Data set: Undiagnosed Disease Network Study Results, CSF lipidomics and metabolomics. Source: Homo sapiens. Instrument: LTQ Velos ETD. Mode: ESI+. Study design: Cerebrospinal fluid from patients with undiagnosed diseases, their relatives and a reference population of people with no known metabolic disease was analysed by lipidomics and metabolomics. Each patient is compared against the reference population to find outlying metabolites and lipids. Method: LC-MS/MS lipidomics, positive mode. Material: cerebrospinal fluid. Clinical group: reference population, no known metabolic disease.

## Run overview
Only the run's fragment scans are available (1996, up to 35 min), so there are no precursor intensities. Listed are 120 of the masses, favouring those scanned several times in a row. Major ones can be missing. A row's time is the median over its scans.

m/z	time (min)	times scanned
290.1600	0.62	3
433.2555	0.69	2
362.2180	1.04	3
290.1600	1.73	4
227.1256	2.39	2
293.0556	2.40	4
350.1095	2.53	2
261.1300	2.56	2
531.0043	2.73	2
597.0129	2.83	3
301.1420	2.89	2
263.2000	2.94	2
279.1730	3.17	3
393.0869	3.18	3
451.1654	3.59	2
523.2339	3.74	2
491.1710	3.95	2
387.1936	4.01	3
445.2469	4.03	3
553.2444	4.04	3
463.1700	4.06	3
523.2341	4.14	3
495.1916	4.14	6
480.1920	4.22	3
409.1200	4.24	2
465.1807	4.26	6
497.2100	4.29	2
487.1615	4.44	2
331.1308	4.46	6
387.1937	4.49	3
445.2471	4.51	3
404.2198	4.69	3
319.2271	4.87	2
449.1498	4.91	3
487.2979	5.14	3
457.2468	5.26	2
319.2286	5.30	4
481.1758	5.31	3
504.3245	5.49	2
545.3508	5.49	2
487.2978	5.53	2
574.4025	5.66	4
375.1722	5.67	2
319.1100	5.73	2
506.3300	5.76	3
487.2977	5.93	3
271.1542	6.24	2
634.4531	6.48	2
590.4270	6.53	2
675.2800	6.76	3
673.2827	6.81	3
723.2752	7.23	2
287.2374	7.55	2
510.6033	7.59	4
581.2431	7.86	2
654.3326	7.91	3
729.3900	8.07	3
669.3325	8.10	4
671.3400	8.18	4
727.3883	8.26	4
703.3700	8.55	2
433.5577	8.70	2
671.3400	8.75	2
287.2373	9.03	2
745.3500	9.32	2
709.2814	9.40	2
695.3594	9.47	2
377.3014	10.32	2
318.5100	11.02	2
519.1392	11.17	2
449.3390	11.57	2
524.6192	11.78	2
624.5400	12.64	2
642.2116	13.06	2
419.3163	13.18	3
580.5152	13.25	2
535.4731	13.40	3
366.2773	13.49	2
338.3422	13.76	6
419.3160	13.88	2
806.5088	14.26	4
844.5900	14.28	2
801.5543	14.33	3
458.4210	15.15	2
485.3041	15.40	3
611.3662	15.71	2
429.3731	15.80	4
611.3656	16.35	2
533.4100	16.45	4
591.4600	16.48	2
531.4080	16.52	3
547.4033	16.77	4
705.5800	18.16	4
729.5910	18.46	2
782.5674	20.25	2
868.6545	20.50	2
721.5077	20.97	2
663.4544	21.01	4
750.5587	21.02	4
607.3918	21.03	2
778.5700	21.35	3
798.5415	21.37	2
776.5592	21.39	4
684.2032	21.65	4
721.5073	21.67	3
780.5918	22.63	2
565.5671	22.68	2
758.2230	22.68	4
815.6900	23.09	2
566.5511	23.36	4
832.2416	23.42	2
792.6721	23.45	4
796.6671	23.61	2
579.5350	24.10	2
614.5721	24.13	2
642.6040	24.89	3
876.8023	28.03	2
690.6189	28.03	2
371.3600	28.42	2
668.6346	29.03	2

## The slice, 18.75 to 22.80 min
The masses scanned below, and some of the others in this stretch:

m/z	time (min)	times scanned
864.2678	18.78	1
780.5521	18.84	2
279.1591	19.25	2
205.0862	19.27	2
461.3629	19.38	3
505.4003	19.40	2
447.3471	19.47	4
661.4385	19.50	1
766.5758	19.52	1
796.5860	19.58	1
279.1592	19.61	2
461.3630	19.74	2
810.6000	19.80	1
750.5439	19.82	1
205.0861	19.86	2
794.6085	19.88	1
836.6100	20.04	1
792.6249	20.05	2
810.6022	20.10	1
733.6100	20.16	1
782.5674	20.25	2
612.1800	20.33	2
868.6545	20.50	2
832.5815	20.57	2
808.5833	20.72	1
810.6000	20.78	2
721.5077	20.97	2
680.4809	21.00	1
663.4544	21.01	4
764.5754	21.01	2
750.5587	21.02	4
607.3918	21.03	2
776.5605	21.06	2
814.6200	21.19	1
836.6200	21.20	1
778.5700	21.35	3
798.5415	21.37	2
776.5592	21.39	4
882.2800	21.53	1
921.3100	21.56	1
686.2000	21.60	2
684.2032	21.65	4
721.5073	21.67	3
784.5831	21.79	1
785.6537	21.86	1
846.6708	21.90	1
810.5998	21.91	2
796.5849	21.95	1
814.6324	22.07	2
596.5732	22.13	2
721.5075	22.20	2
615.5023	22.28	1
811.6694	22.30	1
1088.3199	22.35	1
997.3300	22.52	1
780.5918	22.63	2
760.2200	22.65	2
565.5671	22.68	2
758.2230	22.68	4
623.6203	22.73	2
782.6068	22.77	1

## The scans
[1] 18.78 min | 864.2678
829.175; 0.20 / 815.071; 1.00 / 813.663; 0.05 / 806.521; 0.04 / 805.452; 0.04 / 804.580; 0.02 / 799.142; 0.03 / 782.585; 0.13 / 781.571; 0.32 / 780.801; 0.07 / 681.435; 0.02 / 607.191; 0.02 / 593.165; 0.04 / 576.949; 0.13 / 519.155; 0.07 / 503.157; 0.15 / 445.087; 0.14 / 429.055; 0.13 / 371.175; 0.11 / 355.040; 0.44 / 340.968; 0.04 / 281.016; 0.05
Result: Reads as siloxane background ion. This scan alone may not settle the call.

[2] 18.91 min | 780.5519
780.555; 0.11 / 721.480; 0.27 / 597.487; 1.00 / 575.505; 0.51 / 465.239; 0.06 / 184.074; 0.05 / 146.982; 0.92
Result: Likely formula C42H80NO8P ([M+Na]+, ion C42H80NNaO8P+). Class: Glycerophospholipids.

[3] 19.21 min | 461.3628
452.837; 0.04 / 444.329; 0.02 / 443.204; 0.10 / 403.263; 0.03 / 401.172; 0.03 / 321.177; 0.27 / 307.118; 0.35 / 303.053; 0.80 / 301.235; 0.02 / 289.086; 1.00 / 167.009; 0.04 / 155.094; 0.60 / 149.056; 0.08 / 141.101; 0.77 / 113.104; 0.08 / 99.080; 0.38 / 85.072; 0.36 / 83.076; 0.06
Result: Ion formula probably C29H49O4+. This scan alone may not settle the call. Some main peaks are unassigned, so the spectrum may be mixed.

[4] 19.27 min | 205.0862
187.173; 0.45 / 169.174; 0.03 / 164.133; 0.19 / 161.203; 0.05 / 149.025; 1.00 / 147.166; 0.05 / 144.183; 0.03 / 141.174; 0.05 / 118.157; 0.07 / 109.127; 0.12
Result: Ion formula probably C12H13O3+. This scan alone may not settle the call.

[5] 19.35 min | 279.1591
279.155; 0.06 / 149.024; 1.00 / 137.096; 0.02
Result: [M+H]+ of C16H22O4; a weak lead is Dibutyl phthalate, CCCCOC(=O)c1ccccc1C(=O)OCCCC or something close to it. Class: Benzene and substituted derivatives.

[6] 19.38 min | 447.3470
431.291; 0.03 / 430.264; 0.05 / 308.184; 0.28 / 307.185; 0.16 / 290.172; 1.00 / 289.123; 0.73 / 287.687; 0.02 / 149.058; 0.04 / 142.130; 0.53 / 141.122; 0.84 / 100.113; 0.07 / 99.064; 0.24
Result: Ion formula probably C28H47O4+. This scan alone may not settle the call. Some main peaks are unassigned, so the spectrum may be mixed.

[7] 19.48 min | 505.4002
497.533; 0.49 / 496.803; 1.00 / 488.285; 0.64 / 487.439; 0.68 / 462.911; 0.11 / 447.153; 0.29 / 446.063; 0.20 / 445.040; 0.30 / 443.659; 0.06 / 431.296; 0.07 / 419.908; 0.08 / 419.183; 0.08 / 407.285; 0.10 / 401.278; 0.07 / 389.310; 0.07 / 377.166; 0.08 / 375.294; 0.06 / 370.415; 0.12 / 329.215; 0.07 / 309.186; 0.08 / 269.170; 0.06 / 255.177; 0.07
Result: Ion formula probably C30H53N2O4+. This scan alone may not settle the call.

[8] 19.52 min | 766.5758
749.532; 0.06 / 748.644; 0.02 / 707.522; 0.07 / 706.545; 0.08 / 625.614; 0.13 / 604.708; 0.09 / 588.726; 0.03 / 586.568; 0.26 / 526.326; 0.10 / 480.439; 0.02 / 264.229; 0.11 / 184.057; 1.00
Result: Ion formula probably C44H81NO7P+.

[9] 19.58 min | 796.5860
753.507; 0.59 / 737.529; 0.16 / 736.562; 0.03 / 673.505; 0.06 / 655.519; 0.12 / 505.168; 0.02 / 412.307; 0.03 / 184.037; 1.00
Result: Likely the lipid PE 40:4 (C45H82NO8P, [M+H]+). This scan alone may not settle the call.

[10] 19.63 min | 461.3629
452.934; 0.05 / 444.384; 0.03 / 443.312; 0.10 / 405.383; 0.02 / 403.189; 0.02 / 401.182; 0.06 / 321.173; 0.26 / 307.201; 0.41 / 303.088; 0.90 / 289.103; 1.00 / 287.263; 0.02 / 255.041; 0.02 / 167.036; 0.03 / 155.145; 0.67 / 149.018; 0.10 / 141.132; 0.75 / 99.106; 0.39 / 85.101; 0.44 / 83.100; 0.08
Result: Ion formula probably C29H49O4+. This scan alone may not settle the call. Some main peaks are unassigned, so the spectrum may be mixed.

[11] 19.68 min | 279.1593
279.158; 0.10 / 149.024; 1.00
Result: Likely formula C16H22O4 ([M+H]+, ion C16H23O4+).
Structure candidates for C16H22O4 [M+H]+, most likely first: Dibutyl phthalate, CCCCOC(=O)c1ccccc1C(=O)OCCCC 0.34 | Diisobutyl phthalate, CC(C)COC(=O)c1ccccc1C(=O)OCC(C)C 0.07 | Octyl hydrogen phthalate, CCCCCCCCOC(=O)c1ccccc1C(=O)O 0.07 | something else 0.52

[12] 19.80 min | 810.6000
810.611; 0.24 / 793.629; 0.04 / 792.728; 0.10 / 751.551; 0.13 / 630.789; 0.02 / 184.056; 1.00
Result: Ion formula probably C46H85NO8P+.

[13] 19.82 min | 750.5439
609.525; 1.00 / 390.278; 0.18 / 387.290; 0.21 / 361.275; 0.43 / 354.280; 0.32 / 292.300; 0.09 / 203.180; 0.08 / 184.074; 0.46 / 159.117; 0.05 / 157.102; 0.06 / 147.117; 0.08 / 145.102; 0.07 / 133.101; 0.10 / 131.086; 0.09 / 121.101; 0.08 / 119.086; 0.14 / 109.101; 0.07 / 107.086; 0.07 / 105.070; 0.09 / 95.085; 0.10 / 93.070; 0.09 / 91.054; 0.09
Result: Fragments: 609.525 C41H69O3+, 361.275 C23H37O3+, 354.280 C24H36NO+, 184.074 C5H15NO4P+. Ion formula C43H77NO7P+; adduct and structure open. Class: Glycerophospholipids.

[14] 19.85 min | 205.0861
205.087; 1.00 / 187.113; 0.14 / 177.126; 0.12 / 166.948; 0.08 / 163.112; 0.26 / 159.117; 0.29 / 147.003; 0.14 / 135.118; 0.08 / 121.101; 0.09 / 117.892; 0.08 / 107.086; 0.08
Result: Ion formula probably C12H13O3+. This scan alone may not settle the call.

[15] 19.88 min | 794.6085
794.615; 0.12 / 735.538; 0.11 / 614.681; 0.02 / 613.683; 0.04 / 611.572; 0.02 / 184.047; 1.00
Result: Ion formula probably C46H85NO7P+. This scan alone may not settle the call.

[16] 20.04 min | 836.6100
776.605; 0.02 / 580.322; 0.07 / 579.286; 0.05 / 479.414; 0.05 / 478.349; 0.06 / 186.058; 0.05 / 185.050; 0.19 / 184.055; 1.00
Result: Ion formula probably C48H85NO8P+. What was isolated is the M+2 isotope of that ion.

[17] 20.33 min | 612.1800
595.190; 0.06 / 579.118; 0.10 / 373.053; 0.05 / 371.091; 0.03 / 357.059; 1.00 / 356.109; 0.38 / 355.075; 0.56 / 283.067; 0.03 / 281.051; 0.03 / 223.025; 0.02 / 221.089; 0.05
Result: Reads as siloxane background ion. This scan alone may not settle the call.

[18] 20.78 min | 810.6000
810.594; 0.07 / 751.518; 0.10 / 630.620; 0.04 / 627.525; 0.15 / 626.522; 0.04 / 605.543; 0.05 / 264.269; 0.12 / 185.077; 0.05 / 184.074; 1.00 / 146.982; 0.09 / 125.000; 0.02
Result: Likely formula C46H84NO8P ([M+H]+, ion C46H85NO8P+). Class: Glycerophospholipids.

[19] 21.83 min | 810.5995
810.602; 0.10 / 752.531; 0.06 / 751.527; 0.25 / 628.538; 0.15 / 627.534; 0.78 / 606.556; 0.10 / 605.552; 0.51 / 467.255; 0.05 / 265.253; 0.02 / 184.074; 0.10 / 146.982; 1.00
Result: Ion formula C44H86NNaO8P+; adduct and structure open. Class: Glycerophospholipids.

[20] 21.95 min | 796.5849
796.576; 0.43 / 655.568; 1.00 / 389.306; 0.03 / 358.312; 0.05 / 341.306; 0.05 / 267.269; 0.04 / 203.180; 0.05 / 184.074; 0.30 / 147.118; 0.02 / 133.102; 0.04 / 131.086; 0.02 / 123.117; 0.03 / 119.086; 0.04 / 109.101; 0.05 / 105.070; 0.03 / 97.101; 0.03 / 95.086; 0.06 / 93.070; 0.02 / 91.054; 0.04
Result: Ion formula C45H83NO8P+; adduct and structure open.

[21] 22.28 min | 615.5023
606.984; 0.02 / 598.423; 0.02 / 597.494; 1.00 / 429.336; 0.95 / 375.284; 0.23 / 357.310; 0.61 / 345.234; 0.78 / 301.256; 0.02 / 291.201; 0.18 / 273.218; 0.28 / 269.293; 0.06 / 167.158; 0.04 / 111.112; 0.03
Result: Ion formula C36H71O5S+; adduct and structure open. This scan alone may not settle the call.

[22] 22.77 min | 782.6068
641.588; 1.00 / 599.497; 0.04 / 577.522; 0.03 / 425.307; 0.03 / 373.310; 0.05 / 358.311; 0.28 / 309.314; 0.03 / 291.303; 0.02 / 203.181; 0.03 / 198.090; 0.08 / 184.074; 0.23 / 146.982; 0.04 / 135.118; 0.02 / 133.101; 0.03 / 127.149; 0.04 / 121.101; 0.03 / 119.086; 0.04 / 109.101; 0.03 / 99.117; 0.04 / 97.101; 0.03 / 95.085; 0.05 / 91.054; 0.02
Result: Ion formula C45H85NO7P+; adduct and structure open. Class: Glycerophospholipids.

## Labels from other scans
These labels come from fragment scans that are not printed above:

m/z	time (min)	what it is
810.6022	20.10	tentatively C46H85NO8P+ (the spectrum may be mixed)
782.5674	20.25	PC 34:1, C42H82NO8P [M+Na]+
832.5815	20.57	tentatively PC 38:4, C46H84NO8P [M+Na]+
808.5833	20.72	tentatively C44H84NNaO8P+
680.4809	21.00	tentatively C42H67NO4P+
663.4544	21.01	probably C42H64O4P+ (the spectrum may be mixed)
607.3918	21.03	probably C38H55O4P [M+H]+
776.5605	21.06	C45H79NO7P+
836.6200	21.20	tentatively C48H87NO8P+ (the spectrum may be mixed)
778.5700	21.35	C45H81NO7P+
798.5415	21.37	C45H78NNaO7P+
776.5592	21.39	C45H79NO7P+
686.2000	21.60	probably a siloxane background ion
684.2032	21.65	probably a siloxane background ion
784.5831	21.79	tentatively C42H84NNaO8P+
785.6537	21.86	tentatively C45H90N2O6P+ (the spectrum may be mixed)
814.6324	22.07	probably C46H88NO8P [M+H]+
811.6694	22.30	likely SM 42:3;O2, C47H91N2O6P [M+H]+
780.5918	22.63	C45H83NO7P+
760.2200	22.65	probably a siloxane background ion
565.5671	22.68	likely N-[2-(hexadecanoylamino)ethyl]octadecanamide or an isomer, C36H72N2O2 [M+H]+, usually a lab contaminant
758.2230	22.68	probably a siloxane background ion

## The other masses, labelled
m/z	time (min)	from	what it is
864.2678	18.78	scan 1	probably a siloxane background ion
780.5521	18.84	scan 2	probably C42H80NO8P [M+Na]+
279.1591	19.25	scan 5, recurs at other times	tentatively Dibutyl phthalate or an isomer, C16H22O4 [M+H]+, usually a lab contaminant (perhaps background, or a peak's tail)
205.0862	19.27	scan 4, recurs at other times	tentatively C12H13O3+ (perhaps background, or a peak's tail)
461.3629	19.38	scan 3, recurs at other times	tentatively C29H49O4+ (the spectrum may be mixed) (perhaps background, or a peak's tail)
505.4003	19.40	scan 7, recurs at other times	tentatively C30H53N2O4+ (perhaps background, or a peak's tail)
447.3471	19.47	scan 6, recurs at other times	tentatively C28H47O4+ (the spectrum may be mixed) (perhaps background, or a peak's tail)
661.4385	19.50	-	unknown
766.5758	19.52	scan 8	tentatively C44H81NO7P+
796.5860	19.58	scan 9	likely PE 40:4, C45H82NO8P [M+H]+
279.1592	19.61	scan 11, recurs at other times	probably C16H22O4 [M+H]+ (perhaps background, or a peak's tail)
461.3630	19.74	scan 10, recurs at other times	tentatively C29H49O4+ (the spectrum may be mixed) (perhaps background, or a peak's tail)
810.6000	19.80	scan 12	tentatively C46H85NO8P+
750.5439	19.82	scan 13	C43H77NO7P+
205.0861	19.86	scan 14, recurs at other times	tentatively C12H13O3+ (perhaps background, or a peak's tail)
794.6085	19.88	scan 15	tentatively C46H85NO7P+
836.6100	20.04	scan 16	perhaps an isotope peak of C48H85NO8P+
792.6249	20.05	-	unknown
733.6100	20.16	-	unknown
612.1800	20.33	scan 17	probably a siloxane background ion
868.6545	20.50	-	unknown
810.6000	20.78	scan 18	probably C46H84NO8P [M+H]+
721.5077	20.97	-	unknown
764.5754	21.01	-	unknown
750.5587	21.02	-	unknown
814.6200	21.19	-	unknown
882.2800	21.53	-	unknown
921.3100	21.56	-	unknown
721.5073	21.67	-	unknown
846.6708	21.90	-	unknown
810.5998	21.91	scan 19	C44H86NNaO8P+
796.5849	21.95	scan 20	C45H83NO8P+
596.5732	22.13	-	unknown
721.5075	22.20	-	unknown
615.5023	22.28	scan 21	probably C36H71O5S+
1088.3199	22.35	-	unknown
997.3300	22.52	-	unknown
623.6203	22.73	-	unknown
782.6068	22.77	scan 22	C45H85NO7P+